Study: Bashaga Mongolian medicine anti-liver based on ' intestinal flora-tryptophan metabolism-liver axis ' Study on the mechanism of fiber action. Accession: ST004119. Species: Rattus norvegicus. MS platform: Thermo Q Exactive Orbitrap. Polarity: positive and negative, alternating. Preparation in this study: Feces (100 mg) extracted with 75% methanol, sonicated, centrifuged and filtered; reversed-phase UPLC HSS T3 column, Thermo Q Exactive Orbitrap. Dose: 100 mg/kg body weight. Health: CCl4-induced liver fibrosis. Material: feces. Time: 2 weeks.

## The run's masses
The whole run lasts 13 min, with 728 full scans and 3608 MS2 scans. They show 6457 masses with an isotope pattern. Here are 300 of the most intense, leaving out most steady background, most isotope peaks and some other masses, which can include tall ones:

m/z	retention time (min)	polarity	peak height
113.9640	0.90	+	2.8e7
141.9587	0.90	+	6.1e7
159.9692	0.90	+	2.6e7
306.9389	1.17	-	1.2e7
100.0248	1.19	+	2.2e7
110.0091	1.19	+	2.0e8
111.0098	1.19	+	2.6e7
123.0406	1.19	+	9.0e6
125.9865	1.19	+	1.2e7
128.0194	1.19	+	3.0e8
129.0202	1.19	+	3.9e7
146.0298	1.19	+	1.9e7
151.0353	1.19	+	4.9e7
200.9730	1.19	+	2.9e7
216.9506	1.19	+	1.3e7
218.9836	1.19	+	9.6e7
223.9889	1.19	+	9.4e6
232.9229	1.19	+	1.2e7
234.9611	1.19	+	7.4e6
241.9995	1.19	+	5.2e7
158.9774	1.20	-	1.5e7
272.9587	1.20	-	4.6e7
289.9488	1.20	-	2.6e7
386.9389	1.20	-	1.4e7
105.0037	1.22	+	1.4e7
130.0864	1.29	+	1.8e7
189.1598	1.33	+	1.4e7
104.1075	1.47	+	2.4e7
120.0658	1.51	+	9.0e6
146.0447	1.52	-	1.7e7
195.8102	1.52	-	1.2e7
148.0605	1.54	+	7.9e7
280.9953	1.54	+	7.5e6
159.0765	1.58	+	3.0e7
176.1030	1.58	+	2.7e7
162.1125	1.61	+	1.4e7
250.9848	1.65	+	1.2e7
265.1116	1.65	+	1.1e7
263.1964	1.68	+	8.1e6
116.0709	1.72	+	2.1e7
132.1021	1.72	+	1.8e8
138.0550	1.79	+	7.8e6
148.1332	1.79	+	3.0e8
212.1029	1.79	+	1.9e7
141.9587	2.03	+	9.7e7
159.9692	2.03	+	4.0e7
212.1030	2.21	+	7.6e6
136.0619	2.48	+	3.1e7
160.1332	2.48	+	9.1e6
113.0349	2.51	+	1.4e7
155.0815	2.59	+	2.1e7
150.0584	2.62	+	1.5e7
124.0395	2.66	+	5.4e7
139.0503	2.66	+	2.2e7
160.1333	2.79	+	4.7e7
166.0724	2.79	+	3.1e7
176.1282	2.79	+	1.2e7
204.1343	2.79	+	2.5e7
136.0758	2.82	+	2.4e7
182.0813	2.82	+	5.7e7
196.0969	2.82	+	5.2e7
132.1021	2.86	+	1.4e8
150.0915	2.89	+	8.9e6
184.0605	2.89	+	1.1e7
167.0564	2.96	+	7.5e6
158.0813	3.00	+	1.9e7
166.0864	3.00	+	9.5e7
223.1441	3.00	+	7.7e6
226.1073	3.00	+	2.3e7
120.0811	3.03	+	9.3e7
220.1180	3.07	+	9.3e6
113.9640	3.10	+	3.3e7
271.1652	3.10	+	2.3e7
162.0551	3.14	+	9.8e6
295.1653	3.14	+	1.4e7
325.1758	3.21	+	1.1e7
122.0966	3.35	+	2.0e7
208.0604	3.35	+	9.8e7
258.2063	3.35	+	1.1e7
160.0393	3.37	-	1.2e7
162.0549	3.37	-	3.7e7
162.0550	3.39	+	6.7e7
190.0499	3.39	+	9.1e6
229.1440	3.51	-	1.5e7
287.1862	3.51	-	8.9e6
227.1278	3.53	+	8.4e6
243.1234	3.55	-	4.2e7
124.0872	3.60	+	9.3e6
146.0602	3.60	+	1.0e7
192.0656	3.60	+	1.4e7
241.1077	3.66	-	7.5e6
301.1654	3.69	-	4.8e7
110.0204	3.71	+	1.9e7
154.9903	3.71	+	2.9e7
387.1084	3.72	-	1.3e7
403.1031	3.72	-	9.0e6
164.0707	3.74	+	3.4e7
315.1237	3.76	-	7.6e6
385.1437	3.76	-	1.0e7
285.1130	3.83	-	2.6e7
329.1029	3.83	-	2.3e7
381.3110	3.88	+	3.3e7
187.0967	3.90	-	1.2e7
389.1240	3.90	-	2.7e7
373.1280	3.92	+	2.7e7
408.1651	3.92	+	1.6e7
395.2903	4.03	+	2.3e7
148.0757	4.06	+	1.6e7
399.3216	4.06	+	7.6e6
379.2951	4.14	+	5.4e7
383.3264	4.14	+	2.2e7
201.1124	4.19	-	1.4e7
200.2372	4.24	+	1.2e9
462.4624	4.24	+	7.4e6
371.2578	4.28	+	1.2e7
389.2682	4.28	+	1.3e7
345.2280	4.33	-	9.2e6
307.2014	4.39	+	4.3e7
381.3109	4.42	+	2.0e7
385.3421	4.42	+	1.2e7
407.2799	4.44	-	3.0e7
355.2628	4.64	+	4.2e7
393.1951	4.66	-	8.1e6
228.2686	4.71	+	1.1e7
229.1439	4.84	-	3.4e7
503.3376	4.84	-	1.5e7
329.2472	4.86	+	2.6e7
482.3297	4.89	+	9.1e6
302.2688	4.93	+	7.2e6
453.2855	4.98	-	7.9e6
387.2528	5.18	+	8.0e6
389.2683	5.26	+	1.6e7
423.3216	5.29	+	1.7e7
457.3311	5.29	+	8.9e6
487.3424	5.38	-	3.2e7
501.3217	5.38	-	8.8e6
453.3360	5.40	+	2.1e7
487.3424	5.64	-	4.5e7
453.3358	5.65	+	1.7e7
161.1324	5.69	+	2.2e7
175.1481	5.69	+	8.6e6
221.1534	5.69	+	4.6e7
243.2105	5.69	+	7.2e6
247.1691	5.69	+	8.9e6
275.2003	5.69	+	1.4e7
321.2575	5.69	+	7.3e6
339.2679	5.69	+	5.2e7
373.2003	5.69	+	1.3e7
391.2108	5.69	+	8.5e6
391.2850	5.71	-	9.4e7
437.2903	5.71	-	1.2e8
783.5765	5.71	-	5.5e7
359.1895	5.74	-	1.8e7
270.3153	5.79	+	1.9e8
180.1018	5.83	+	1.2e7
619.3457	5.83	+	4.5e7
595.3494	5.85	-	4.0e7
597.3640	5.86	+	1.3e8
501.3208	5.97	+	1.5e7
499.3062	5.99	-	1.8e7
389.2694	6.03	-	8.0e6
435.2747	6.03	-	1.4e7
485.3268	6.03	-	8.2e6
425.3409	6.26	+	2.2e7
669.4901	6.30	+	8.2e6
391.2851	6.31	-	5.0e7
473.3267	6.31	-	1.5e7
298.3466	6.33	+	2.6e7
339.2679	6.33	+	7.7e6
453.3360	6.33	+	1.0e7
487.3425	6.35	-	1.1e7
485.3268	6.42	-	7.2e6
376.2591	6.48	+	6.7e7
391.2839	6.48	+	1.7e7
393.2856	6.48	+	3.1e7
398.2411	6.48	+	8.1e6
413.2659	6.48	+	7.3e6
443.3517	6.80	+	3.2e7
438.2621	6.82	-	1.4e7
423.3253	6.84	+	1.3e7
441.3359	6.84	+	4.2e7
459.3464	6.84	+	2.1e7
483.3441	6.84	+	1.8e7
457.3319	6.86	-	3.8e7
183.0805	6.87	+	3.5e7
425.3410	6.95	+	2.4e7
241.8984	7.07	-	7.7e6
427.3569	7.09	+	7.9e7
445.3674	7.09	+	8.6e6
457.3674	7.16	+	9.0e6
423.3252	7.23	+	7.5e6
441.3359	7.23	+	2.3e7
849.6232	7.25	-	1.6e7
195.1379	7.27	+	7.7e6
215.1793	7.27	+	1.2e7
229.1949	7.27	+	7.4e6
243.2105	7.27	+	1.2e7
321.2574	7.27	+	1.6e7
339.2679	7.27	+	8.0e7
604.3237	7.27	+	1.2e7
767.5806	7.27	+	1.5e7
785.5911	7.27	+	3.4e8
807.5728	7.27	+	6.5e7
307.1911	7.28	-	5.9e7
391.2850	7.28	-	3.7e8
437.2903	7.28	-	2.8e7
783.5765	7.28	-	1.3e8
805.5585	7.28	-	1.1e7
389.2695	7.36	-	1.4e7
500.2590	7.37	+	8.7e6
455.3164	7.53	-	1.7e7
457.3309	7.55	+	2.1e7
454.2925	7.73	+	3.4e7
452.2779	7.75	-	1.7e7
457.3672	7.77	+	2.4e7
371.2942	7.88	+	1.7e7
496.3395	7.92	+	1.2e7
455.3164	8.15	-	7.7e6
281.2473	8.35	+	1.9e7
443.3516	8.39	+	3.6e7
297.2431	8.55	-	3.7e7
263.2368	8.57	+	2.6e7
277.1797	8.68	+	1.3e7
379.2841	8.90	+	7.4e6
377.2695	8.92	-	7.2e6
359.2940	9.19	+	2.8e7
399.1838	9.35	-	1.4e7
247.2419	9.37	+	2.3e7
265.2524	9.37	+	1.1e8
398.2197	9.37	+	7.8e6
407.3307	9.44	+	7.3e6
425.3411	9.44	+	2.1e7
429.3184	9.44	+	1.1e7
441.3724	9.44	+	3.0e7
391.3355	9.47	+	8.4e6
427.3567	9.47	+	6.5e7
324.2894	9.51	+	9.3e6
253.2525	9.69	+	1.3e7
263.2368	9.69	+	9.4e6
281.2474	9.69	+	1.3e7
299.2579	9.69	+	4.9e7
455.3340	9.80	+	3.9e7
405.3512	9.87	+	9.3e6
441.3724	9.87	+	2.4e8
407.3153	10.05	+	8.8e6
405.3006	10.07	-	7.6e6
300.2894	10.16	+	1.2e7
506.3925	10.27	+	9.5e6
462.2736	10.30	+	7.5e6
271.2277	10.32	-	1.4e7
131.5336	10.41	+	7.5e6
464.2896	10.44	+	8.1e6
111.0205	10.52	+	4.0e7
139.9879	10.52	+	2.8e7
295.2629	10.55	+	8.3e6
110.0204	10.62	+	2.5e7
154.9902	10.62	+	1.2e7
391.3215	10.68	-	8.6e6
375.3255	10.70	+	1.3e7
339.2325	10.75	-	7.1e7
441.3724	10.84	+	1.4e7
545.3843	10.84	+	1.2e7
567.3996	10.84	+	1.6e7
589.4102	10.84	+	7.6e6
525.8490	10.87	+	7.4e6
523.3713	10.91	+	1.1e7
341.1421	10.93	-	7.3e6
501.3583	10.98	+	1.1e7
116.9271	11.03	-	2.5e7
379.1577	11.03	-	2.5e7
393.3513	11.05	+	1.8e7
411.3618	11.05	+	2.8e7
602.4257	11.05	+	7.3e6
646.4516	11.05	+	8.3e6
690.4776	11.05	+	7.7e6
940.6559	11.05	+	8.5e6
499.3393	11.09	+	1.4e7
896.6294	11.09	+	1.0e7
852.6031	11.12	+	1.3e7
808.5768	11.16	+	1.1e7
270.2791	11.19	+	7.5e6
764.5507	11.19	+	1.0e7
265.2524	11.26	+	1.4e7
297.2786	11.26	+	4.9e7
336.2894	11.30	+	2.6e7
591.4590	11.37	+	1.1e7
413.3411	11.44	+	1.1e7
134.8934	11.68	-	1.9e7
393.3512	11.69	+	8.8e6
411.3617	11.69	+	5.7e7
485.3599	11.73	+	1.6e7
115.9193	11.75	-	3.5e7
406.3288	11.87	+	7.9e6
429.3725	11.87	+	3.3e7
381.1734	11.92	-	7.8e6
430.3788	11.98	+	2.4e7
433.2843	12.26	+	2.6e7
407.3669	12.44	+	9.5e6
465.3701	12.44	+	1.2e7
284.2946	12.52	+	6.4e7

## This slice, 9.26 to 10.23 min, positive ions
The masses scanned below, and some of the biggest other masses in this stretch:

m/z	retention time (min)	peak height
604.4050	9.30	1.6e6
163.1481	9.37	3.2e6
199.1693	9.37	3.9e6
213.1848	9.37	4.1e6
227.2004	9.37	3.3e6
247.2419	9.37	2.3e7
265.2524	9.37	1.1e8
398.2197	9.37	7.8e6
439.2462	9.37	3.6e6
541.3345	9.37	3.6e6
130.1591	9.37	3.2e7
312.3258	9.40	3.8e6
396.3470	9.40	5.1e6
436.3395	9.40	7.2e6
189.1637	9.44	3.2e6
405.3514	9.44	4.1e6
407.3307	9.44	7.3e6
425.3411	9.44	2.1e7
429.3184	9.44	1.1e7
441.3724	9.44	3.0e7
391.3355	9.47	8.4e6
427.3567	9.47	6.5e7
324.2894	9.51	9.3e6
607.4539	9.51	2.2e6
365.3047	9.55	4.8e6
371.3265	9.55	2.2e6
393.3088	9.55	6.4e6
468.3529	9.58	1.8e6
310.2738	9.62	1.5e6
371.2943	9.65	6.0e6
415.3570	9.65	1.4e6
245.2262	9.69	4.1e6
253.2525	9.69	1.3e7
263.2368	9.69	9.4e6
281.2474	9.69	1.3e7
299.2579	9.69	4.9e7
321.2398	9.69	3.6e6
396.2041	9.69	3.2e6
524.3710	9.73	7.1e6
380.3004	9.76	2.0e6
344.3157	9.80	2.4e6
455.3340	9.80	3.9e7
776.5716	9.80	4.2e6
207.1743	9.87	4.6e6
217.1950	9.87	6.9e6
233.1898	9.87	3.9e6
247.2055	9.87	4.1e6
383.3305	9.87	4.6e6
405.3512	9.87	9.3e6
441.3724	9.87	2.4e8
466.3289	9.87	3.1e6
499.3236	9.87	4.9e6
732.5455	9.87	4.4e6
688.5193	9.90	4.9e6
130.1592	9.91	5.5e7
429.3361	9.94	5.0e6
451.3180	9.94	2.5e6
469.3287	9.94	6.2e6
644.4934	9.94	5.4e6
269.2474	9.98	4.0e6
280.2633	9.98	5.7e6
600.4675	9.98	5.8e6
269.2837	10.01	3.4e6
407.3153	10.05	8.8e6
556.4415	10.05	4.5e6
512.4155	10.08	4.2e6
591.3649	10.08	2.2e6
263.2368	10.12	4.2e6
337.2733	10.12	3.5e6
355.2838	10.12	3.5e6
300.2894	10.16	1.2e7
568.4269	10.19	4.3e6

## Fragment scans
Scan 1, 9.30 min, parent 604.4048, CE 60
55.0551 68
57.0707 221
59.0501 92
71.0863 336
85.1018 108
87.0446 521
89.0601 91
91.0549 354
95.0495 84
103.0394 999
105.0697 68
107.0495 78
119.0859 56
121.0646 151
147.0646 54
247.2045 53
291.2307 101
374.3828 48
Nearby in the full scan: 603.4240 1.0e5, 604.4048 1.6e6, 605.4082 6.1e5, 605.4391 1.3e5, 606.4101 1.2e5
Tentatively CCCCCCCCCc1ccc(OCCOCCOCCOCCOCCOCCOCCOCC(=O)O)cc1 (C31H54O10, [M+NH4]+). Estimated probability 0.69. Likely class: Phenol ethers.
Peak assignments:
- 121.0646 = C8H9O+
- 119.0859 = C9H11+
- 107.0495 = C7H7O+
- 105.0697 = C8H9+
- 103.0394 = C4H7O3+
- 95.0495 = C6H7O+
- 91.0549 = C7H7+
- 89.0601 = C4H9O2+
- 87.0446 = C4H7O2+
- 85.1018 = C6H13+
- 71.0863 = C5H11+
- 59.0501 = C3H7O+
- 57.0707 = C4H9+
- 55.0551 = C4H7+
Chance of each structure for C31H54O10 [M+NH4]+:
- 69% CCCCCCCCCc1ccc(OCCOCCOCCOCCOCCOCCOCCOCC(=O)O)cc1
- 31% none of these

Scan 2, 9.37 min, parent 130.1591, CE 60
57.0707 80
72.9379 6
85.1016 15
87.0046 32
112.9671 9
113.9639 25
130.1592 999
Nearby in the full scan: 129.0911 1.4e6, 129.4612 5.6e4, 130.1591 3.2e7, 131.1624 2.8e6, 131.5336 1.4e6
Tentative composition C8H20N+. Estimated probability 0.57.
Peak assignments:
- 130.1592 = C8H20N+ (precursor)
- 85.1016 = C6H13+
- 57.0707 = C4H9+

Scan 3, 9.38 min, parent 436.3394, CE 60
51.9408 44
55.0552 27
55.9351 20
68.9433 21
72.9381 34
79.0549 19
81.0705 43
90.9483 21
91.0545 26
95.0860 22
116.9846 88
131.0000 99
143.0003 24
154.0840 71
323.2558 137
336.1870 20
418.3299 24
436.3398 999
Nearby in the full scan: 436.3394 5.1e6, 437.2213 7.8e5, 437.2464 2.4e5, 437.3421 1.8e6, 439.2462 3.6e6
Tentative composition C24H47NNaO4+.

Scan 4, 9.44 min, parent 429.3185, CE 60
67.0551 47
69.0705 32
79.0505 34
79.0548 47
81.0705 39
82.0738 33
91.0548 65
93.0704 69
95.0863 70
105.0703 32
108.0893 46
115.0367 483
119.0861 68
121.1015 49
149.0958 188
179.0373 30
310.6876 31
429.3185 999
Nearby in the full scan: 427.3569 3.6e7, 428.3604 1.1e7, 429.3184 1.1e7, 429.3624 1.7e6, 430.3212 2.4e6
Ion C22H46NaO6+, likely [M+Na]+ of C22H46O6; structure open. Estimated probability 0.74.
Peak assignments:
- 429.3185 = C22H46NaO6+ (precursor)
- 149.0958 = C10H13O+
- 121.1015 = C9H13+
- 119.0861 = C9H11+
- 115.0367 = C3H8NaO3+
- 105.0703 = C8H9+
- 95.0863 = C7H11+
- 93.0704 = C7H9+
- 91.0548 = C7H7+
- 81.0705 = C6H9+
- 79.0548 = C6H7+
- 69.0705 = C5H9+
- 67.0551 = C5H7+

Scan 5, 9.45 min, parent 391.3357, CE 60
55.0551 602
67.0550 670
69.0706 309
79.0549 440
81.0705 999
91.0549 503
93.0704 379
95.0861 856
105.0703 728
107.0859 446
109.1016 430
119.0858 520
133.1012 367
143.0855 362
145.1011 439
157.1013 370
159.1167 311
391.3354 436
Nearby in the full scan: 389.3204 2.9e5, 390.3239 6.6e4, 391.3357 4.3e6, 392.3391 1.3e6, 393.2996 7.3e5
Tentative composition C29H43+. Estimated probability 0.68.
Peak assignments:
- 391.3354 = C29H43+ (precursor)
- 159.1167 = C12H15+
- 157.1013 = C12H13+
- 145.1011 = C11H13+
- 143.0855 = C11H11+
- 133.1012 = C10H13+
- 119.0858 = C9H11+
- 109.1016 = C8H13+
- 107.0859 = C8H11+
- 105.0703 = C8H9+
- 95.0861 = C7H11+
- 93.0704 = C7H9+
- 91.0549 = C7H7+
- 81.0705 = C6H9+
- 79.0549 = C6H7+
- 69.0706 = C5H9+
- 67.0550 = C5H7+
- 55.0551 = C4H7+

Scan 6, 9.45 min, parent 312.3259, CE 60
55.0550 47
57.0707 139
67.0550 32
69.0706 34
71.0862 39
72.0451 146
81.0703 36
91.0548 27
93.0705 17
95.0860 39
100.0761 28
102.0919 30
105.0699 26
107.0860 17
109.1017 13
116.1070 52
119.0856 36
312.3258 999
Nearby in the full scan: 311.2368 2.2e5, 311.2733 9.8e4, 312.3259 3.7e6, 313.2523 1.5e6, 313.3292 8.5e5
Ion C20H42NO+, likely [M+H]+ of C20H41NO; structure open. Estimated probability 0.89. Likely class: Fatty Acyls.
Peak assignments:
- 312.3258 = C20H42NO+ (precursor)
- 116.1070 = C6H14NO+
- 109.1017 = C8H13+
- 107.0860 = C8H11+
- 102.0919 = C5H12NO+
- 100.0761 = C5H10NO+
- 95.0860 = C7H11+
- 93.0705 = C7H9+
- 81.0703 = C6H9+
- 72.0451 = C3H6NO+
- 71.0862 = C5H11+
- 69.0706 = C5H9+
- 67.0550 = C5H7+
- 57.0707 = C4H9+
- 55.0550 = C4H7+

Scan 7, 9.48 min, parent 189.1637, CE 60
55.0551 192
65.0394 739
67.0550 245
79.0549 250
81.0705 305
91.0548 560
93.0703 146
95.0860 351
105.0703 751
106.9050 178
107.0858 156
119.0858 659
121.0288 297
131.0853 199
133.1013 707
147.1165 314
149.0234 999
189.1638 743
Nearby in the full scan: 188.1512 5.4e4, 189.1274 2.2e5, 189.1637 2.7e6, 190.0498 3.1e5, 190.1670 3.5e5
The ion is C14H21+. Estimated probability 1.00.
Peak assignments:
- 189.1638 = C14H21+ (precursor)
- 147.1165 = C11H15+
- 133.1013 = C10H13+
- 131.0853 = C10H11+
- 119.0858 = C9H11+
- 107.0858 = C8H11+
- 105.0703 = C8H9+
- 95.0860 = C7H11+
- 93.0703 = C7H9+
- 91.0548 = C7H7+
- 81.0705 = C6H9+
- 79.0549 = C6H7+
- 67.0550 = C5H7+
- 65.0394 = C5H5+
- 55.0551 = C4H7+

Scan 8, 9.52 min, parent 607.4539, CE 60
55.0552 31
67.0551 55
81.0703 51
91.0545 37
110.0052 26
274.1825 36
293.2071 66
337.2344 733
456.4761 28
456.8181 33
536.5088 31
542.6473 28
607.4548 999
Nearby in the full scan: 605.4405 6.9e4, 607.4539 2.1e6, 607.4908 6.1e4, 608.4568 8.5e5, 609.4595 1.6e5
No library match. No confident formula. Low-mass fragments fit 91.0545 C7H7+, 81.0703 C6H9+.

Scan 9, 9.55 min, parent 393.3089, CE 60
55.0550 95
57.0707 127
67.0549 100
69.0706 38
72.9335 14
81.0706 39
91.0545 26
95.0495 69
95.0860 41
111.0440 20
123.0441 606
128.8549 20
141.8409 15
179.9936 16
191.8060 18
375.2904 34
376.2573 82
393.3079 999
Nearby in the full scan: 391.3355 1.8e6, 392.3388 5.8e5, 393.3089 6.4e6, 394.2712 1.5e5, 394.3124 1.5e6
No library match. No confident formula. Low-mass fragments fit 123.0441 C7H7O2+, 95.0860 C7H11+, 95.0495 C6H7O+, 81.0706 C6H9+, 69.0706 C5H9+, 67.0549 C5H7+.

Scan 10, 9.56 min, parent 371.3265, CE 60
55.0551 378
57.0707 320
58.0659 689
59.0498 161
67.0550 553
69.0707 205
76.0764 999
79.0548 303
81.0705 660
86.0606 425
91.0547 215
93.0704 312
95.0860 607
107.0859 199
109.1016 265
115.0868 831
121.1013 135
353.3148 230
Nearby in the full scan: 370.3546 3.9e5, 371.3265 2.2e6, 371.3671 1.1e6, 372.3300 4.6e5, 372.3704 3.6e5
Tentative composition C21H43N2O3+. Estimated probability 0.80.
Peak assignments:
- 121.1013 = C9H13+
- 115.0868 = C5H11N2O+
- 109.1016 = C8H13+
- 107.0859 = C8H11+
- 95.0860 = C7H11+
- 93.0704 = C7H9+
- 91.0547 = C7H7+
- 86.0606 = C4H8NO+
- 81.0705 = C6H9+
- 79.0548 = C6H7+
- 76.0764 = C3H10NO+
- 69.0707 = C5H9+
- 67.0550 = C5H7+
- 59.0498 = C3H7O+
- 58.0659 = C3H8N+
- 57.0707 = C4H9+
- 55.0551 = C4H7+

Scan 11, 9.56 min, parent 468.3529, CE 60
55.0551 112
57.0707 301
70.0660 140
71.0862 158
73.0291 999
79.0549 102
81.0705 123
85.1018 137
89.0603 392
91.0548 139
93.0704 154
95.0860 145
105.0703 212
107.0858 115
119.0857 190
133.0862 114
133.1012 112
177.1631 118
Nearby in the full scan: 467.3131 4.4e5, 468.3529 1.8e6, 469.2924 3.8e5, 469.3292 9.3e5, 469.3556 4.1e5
Tentative composition C23H50NO8+. The call may need more than this one scan. Estimated probability 0.79.
Peak assignments:
- 133.1012 = C10H13+
- 133.0862 = C6H13O3+
- 119.0857 = C9H11+
- 107.0858 = C8H11+
- 105.0703 = C8H9+
- 95.0860 = C7H11+
- 93.0704 = C7H9+
- 91.0548 = C7H7+
- 89.0603 = C4H9O2+
- 85.1018 = C6H13+
- 81.0705 = C6H9+
- 79.0549 = C6H7+
- 73.0291 = C3H5O2+
- 71.0862 = C5H11+
- 57.0707 = C4H9+
- 55.0551 = C4H7+

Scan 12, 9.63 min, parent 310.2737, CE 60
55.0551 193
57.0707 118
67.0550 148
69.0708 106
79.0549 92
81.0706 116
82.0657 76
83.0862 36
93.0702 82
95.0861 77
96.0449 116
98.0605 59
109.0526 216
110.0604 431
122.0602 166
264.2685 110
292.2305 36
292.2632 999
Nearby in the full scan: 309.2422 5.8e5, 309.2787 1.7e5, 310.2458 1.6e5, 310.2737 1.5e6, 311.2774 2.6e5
The ion is C19H36NO2+. Estimated probability 0.98.
Peak assignments:
- 122.0602 = C7H8NO+
- 110.0604 = C6H8NO+
- 109.0526 = C6H7NO+•
- 98.0605 = C5H8NO+
- 96.0449 = C5H6NO+
- 95.0861 = C7H11+
- 93.0702 = C7H9+
- 82.0657 = C5H8N+
- 81.0706 = C6H9+
- 79.0549 = C6H7+
- 69.0708 = C5H9+
- 67.0550 = C5H7+
- 57.0707 = C4H9+
- 55.0551 = C4H7+

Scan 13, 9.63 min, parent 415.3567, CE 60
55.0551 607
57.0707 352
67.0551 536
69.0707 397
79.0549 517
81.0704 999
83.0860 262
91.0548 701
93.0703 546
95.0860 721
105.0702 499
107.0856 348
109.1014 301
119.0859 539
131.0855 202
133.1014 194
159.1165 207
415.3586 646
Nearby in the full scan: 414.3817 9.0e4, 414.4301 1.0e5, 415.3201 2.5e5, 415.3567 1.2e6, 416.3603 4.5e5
Ion C28H47O2+, likely [M+H]+ of C28H46O2; structure open. Estimated probability 0.70.
Peak assignments:
- 415.3586 = C28H47O2+ (precursor)
- 159.1165 = C12H15+
- 133.1014 = C10H13+
- 131.0855 = C10H11+
- 119.0859 = C9H11+
- 109.1014 = C8H13+
- 107.0856 = C8H11+
- 105.0702 = C8H9+
- 95.0860 = C7H11+
- 93.0703 = C7H9+
- 91.0548 = C7H7+
- 83.0860 = C6H11+
- 81.0704 = C6H9+
- 79.0549 = C6H7+
- 69.0707 = C5H9+
- 67.0551 = C5H7+
- 57.0707 = C4H9+
- 55.0551 = C4H7+
Chance of each structure for C28H46O2 [M+H]+:
- 8% C=C1C(=C(C)C=C2CCCC3(C)C2CCC3C(C)CCCC(C)C)CC(O)CC1O
- 8% C=C1C(=CC=C2CCCC3(C)C2CCC3C(C)CCCC(C)C)CC(O)CC1CO
- 3% C=C1C(=CC=C2CCCC3(C)C2CCC3C(C)CCC(C)C(C)C)CC(O)CC1O
- 81% none of these

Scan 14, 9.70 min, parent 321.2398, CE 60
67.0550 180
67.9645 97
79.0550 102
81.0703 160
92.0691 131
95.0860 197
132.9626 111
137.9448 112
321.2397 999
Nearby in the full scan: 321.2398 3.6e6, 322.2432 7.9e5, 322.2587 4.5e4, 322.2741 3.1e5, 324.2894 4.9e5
Ion C18H34NaO3+, likely [M+Na]+ of C18H34O3; structure open. Estimated probability 0.78. Likely class: Fatty Acyls. This ion alone may not settle the call.
Peak assignments:
- 321.2397 = C18H34NaO3+ (precursor)
- 95.0860 = C7H11+
- 81.0703 = C6H9+
- 79.0550 = C6H7+
- 67.0550 = C5H7+

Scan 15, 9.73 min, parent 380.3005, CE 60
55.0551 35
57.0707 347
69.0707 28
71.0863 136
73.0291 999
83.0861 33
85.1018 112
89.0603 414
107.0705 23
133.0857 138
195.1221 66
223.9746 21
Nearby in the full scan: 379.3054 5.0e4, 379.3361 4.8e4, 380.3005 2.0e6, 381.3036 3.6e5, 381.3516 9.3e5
Ion C19H42NO6+, likely [M+NH4]+ of C19H38O6; structure open. Estimated probability 0.89.
Peak assignments:
- 133.0857 = C6H13O3+
- 89.0603 = C4H9O2+
- 85.1018 = C6H13+
- 73.0291 = C3H5O2+
- 71.0863 = C5H11+
- 57.0707 = C4H9+

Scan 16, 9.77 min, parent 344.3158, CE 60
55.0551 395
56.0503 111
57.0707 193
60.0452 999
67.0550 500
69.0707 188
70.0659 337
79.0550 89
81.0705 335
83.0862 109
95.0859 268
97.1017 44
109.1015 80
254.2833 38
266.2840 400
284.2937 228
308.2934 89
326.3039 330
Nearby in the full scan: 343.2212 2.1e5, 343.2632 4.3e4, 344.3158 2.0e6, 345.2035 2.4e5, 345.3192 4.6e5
Probably Cer 20:0;O2, C20H41NO3, as [M+H]+. Estimated probability 0.80.
Peak assignments:
- 109.1015 = C8H13+
- 97.1017 = C7H13+
- 95.0859 = C7H11+
- 83.0862 = C6H11+
- 81.0705 = C6H9+
- 79.0550 = C6H7+
- 70.0659 = C4H8N+
- 69.0707 = C5H9+
- 67.0550 = C5H7+
- 60.0452 = C2H6NO+
- 57.0707 = C4H9+
- 56.0503 = C3H6N+
- 55.0551 = C4H7+

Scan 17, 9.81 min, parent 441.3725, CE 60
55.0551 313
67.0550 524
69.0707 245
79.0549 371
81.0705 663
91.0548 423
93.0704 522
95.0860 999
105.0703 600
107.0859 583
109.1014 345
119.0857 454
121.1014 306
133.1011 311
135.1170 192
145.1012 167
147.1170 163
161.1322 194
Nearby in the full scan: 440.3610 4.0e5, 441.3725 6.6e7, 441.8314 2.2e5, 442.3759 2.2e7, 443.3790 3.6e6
Ion C30H49O2+, likely [M+H]+ of C30H48O2; structure open. Estimated probability 0.81. Likely class: Prenol lipids.
Peak assignments:
- 161.1322 = C12H17+
- 147.1170 = C11H15+
- 145.1012 = C11H13+
- 135.1170 = C10H15+
- 133.1011 = C10H13+
- 121.1014 = C9H13+
- 119.0857 = C9H11+
- 109.1014 = C8H13+
- 107.0859 = C8H11+
- 105.0703 = C8H9+
- 95.0860 = C7H11+
- 93.0704 = C7H9+
- 91.0548 = C7H7+
- 81.0705 = C6H9+
- 79.0549 = C6H7+
- 69.0707 = C5H9+
- 67.0550 = C5H7+
- 55.0551 = C4H7+
Chance of each structure for C30H48O2 [M+H]+:
- 8% Soyaspongenol C, CC1(C)C=CC2(C)CCC3(C)C(=CCC4C5(C)CCC(O)C(C)(CO)C5CCC43C)C2C1
- 8% betulone, C=C(C)C1CCC2(CO)CCC3(C)C(CCC4C5(C)CCC(=O)C(C)(C)C5CCC43C)C12
- 6% allobetulone, CC1(C)CCC23CCC4(C)C(CCC5C6(C)CCC(=O)C(C)(C)C6CCC54C)C2C1OC3
- 78% none of these

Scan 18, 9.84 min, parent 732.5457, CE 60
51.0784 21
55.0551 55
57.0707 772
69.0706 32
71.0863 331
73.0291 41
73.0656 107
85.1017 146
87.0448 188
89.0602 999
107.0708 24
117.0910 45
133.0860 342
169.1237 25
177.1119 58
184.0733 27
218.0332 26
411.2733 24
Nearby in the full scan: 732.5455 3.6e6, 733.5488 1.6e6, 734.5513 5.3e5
Tentatively CCCCCCCCCCCCOCCOCCOCCOCCOCCOCCOCCOCCOCCOCCOCCOCCO or a related isomer (C36H74O13, [M+NH4]+). Estimated probability 0.55. Likely class: Organooxygen compounds.
Peak assignments:
- 177.1119 = C8H17O4+
- 133.0860 = C6H13O3+
- 117.0910 = C6H13O2+
- 89.0602 = C4H9O2+
- 87.0448 = C4H7O2+
- 85.1017 = C6H13+
- 73.0656 = C4H9O+
- 73.0291 = C3H5O2+
- 71.0863 = C5H11+
- 57.0707 = C4H9+
- 55.0551 = C4H7+

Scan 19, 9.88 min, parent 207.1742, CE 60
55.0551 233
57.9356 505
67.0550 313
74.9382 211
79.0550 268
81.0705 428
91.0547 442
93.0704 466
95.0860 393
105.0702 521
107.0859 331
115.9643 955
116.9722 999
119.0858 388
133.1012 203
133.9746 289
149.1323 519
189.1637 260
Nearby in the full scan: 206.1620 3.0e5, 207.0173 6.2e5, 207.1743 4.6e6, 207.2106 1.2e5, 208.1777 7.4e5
Ion C14H23O+, likely [M+H]+ of C14H22O; structure open. Estimated probability 0.74.
Peak assignments:
- 189.1637 = C14H21+
- 149.1323 = C11H17+
- 133.1012 = C10H13+
- 119.0858 = C9H11+
- 107.0859 = C8H11+
- 105.0702 = C8H9+
- 95.0860 = C7H11+
- 93.0704 = C7H9+
- 91.0547 = C7H7+
- 81.0705 = C6H9+
- 79.0550 = C6H7+
- 67.0550 = C5H7+
- 55.0551 = C4H7+

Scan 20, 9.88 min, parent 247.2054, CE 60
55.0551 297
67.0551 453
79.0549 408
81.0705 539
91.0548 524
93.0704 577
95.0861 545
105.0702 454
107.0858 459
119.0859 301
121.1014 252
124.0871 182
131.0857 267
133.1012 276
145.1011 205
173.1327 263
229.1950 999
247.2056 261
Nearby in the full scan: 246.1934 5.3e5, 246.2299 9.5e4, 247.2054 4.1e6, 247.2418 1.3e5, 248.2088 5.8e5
The ion is C17H27O+. Estimated probability 1.00.
Peak assignments:
- 247.2056 = C17H27O+ (precursor)
- 173.1327 = C13H17+
- 145.1011 = C11H13+
- 133.1012 = C10H13+
- 131.0857 = C10H11+
- 121.1014 = C9H13+
- 119.0859 = C9H11+
- 107.0858 = C8H11+
- 105.0702 = C8H9+
- 95.0861 = C7H11+
- 93.0704 = C7H9+
- 91.0548 = C7H7+
- 81.0705 = C6H9+
- 79.0549 = C6H7+
- 67.0551 = C5H7+
- 55.0551 = C4H7+
Chance of each structure for C17H26O [M+H]+:
- 13% CCC=CCC=CCC=CCC=CCCC(C)=O (in silico)
- 87% none of these

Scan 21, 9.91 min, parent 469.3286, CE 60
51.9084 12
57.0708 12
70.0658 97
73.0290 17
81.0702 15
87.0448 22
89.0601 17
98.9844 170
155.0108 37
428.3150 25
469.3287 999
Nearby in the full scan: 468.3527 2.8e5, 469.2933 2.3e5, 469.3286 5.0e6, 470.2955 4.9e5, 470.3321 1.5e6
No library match. No confident formula. Low-mass fragments fit 89.0601 C4H9O2+, 87.0448 C4H7O2+, 81.0702 C6H9+, 73.0290 C3H5O2+, 70.0658 C4H8N+.

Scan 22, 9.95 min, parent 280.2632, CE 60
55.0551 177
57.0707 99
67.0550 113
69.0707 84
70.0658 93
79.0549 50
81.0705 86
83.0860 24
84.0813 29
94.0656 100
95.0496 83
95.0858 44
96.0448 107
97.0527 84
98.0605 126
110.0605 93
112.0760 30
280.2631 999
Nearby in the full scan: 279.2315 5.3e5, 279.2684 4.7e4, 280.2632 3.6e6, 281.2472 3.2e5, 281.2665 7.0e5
Ion C18H34NO+, likely [M+H]+ of C18H33NO; structure open. Estimated probability 0.84.
Peak assignments:
- 280.2631 = C18H34NO+ (precursor)
- 112.0760 = C6H10NO+
- 110.0605 = C6H8NO+
- 98.0605 = C5H8NO+
- 96.0448 = C5H6NO+
- 95.0858 = C7H11+
- 95.0496 = C6H7O+
- 94.0656 = C6H8N+
- 84.0813 = C5H10N+
- 83.0860 = C6H11+
- 81.0705 = C6H9+
- 79.0549 = C6H7+
- 70.0658 = C4H8N+
- 69.0707 = C5H9+
- 67.0550 = C5H7+
- 57.0707 = C4H9+
- 55.0551 = C4H7+

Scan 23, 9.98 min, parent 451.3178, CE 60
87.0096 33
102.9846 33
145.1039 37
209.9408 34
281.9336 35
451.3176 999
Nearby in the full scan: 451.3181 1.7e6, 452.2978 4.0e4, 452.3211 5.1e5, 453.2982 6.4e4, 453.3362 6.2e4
The ion is C28H44NaO3+. This ion alone may not settle the call.

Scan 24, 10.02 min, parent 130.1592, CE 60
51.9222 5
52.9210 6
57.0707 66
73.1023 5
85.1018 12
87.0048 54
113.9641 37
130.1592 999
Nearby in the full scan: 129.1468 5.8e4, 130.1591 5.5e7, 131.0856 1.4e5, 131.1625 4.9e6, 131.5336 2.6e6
Tentative composition C8H20N+.

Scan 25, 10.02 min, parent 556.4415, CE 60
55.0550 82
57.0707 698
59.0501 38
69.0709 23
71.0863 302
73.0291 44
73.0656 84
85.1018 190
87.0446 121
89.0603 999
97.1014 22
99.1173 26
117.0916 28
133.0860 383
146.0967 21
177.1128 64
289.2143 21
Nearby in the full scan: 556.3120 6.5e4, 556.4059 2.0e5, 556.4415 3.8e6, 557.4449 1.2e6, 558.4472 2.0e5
[M+NH4]+ of C28H58O9; probably Octaethylene glycol monododecyl ether, CCCCCCCCCCCCOCCOCCOCCOCCOCCOCCOCCOCCO or a near isomer. Estimated probability 0.74. Likely class: Organooxygen compounds.
Peak assignments:
- 177.1128 = C8H17O4+
- 133.0860 = C6H13O3+
- 89.0603 = C4H9O2+
- 87.0446 = C4H7O2+
- 85.1018 = C6H13+
- 73.0656 = C4H9O+
- 73.0291 = C3H5O2+
- 71.0863 = C5H11+
- 57.0707 = C4H9+
- 55.0550 = C4H7+

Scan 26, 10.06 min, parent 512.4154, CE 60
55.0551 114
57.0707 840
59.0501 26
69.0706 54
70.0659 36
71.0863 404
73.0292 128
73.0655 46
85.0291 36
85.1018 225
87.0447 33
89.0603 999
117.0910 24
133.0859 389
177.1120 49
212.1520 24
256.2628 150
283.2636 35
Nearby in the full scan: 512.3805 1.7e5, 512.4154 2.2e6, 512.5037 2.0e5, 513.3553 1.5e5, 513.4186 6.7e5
Tentatively Dodecylheptaglycol, CCCCCCCCCCCCOCCOCCOCCOCCOCCOCCOCCO or a related isomer (C26H54O8, [M+NH4]+). Estimated probability 0.52. Likely class: Organooxygen compounds.
Peak assignments:
- 177.1120 = C8H17O4+
- 133.0859 = C6H13O3+
- 89.0603 = C4H9O2+
- 85.1018 = C6H13+
- 73.0655 = C4H9O+
- 73.0292 = C3H5O2+
- 71.0863 = C5H11+
- 69.0706 = C5H9+
- 57.0707 = C4H9+
- 55.0551 = C4H7+

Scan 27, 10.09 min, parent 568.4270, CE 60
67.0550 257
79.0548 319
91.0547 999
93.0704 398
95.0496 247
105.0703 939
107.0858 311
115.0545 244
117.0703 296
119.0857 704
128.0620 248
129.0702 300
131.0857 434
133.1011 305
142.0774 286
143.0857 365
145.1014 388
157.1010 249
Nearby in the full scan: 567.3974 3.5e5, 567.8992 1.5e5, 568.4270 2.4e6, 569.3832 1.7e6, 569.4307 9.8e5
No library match. No confident formula. Low-mass fragments fit 145.1014 C11H13+, 143.0857 C11H11+, 131.0857 C10H11+, 129.0702 C10H9+, 119.0857 C9H11+, 117.0703 C9H9+, 115.0545 C9H7+, 107.0858 C8H11+, 105.0703 C8H9+, 95.0496 C6H7O+, 93.0704 C7H9+, 91.0547 C7H7+, 79.0548 C6H7+, 67.0550 C5H7+.

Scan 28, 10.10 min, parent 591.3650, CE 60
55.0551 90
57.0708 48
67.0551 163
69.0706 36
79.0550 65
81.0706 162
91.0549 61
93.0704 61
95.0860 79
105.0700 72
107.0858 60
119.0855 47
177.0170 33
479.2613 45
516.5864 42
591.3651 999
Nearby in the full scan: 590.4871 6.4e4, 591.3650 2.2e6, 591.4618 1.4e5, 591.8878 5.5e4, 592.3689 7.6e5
Tentative composition C35H52NaO6+. This ion alone may not settle the call. Estimated probability 0.86.
Peak assignments:
- 591.3651 = C35H52NaO6+ (precursor)
- 177.0170 = C7H6NaO4+
- 119.0855 = C9H11+
- 107.0858 = C8H11+
- 105.0700 = C8H9+
- 95.0860 = C7H11+
- 93.0704 = C7H9+
- 91.0549 = C7H7+
- 81.0706 = C6H9+
- 79.0550 = C6H7+
- 69.0706 = C5H9+
- 67.0551 = C5H7+
- 57.0708 = C4H9+
- 55.0551 = C4H7+

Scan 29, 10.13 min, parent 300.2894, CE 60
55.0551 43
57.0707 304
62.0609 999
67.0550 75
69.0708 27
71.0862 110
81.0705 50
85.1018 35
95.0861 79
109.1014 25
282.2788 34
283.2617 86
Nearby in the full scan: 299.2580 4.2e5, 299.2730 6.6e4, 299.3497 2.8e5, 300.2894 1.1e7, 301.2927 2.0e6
[M+H]+ of C18H37NO2; probably Palmitoylethanolamide, CCCCCCCCCCCCCCCC(=O)NCCO or a near isomer. Estimated probability 0.88. Likely class: Organonitrogen compounds.
Peak assignments:
- 95.0861 = C7H11+
- 81.0705 = C6H9+
- 71.0862 = C5H11+
- 67.0550 = C5H7+
- 62.0609 = C2H8NO+
- 57.0707 = C4H9+
- 55.0551 = C4H7+

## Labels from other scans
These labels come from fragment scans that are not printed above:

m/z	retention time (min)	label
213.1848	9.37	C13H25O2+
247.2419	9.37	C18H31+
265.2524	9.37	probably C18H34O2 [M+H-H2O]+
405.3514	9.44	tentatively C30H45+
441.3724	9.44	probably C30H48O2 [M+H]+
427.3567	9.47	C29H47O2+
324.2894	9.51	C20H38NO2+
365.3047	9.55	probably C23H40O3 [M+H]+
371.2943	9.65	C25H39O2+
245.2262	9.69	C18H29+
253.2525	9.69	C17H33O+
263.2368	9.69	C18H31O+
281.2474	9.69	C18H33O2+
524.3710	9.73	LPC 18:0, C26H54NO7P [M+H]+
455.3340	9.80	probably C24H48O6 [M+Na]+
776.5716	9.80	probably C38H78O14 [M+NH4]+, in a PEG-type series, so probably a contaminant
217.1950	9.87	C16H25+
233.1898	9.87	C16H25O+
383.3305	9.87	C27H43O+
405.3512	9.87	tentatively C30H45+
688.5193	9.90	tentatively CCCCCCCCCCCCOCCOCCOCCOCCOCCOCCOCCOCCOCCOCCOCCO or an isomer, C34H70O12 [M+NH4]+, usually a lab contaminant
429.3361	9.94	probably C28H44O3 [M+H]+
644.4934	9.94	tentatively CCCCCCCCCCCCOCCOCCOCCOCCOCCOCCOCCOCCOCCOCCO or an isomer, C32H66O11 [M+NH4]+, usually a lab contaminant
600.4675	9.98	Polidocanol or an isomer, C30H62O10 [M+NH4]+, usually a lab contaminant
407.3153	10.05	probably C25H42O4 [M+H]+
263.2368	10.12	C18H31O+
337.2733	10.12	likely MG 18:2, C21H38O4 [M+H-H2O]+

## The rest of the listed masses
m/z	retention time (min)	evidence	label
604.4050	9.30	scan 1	tentatively CCCCCCCCCc1ccc(OCCOCCOCCOCCOCCOCCOCCOCC(=O)O)cc1, C31H54O10 [M+NH4]+, usually a lab contaminant
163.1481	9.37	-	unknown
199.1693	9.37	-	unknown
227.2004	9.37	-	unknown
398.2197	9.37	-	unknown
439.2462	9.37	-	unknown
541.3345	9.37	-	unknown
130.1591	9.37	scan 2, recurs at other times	tentatively C8H20N+ (perhaps background, or a peak's tail)
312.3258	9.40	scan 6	probably C20H41NO [M+H]+
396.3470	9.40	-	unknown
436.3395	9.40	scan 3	tentatively C24H47NNaO4+
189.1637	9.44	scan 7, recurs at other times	C14H21+ (perhaps background, or a peak's tail)
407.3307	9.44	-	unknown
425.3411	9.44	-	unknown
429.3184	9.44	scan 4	probably C22H46O6 [M+Na]+
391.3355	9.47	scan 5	tentatively C29H43+
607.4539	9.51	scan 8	unknown
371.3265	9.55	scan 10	tentatively C21H43N2O3+
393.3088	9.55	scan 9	unknown
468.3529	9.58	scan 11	tentatively C23H50NO8+
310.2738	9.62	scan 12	C19H36NO2+
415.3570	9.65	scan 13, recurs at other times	probably C28H46O2 [M+H]+ (perhaps background, or a peak's tail)
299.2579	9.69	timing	probably [M+H]+ of the molecule that gives 321.2398 (C18H34O3)
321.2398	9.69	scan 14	probably C18H34O3 [M+Na]+
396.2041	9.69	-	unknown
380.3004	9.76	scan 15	probably C19H38O6 [M+NH4]+
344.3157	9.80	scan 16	likely Cer 20:0;O2, C20H41NO3 [M+H]+
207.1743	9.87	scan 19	probably C14H22O [M+H]+
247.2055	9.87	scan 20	C17H27O+
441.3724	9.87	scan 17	probably C30H48O2 [M+H]+
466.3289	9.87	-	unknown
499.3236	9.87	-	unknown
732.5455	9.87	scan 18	tentatively CCCCCCCCCCCCOCCOCCOCCOCCOCCOCCOCCOCCOCCOCCOCCOCCO or an isomer, C36H74O13 [M+NH4]+, usually a lab contaminant
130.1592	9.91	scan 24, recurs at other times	tentatively C8H20N+ (perhaps background, or a peak's tail)
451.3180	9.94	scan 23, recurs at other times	probably C28H44NaO3+ (perhaps background, or a peak's tail)
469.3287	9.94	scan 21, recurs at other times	unknown (perhaps background, or a peak's tail)
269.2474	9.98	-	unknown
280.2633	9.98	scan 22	probably C18H33NO [M+H]+
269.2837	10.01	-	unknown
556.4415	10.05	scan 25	likely Octaethylene glycol monododecyl ether or an isomer, C28H58O9 [M+NH4]+, usually a lab contaminant
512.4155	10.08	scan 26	tentatively Dodecylheptaglycol or an isomer, C26H54O8 [M+NH4]+, usually a lab contaminant
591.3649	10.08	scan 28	tentatively C35H52NaO6+
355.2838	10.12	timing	probably [M+H]+ of the molecule that gives 337.2733 (likely MG 18:2)
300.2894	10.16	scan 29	likely Palmitoylethanolamide or an isomer, C18H37NO2 [M+H]+
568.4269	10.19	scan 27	unknown

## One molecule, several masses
- At 9.69 min, 2 masses probably come from one molecule, C18H34O3: 321.2398 [M+Na]+ and 299.2579 [M+H]+.
- At 10.12 min, 2 masses probably come from one molecule, likely MG 18:2 (C21H38O4): 337.2733 [M+H-H2O]+ and 355.2838 [M+H]+.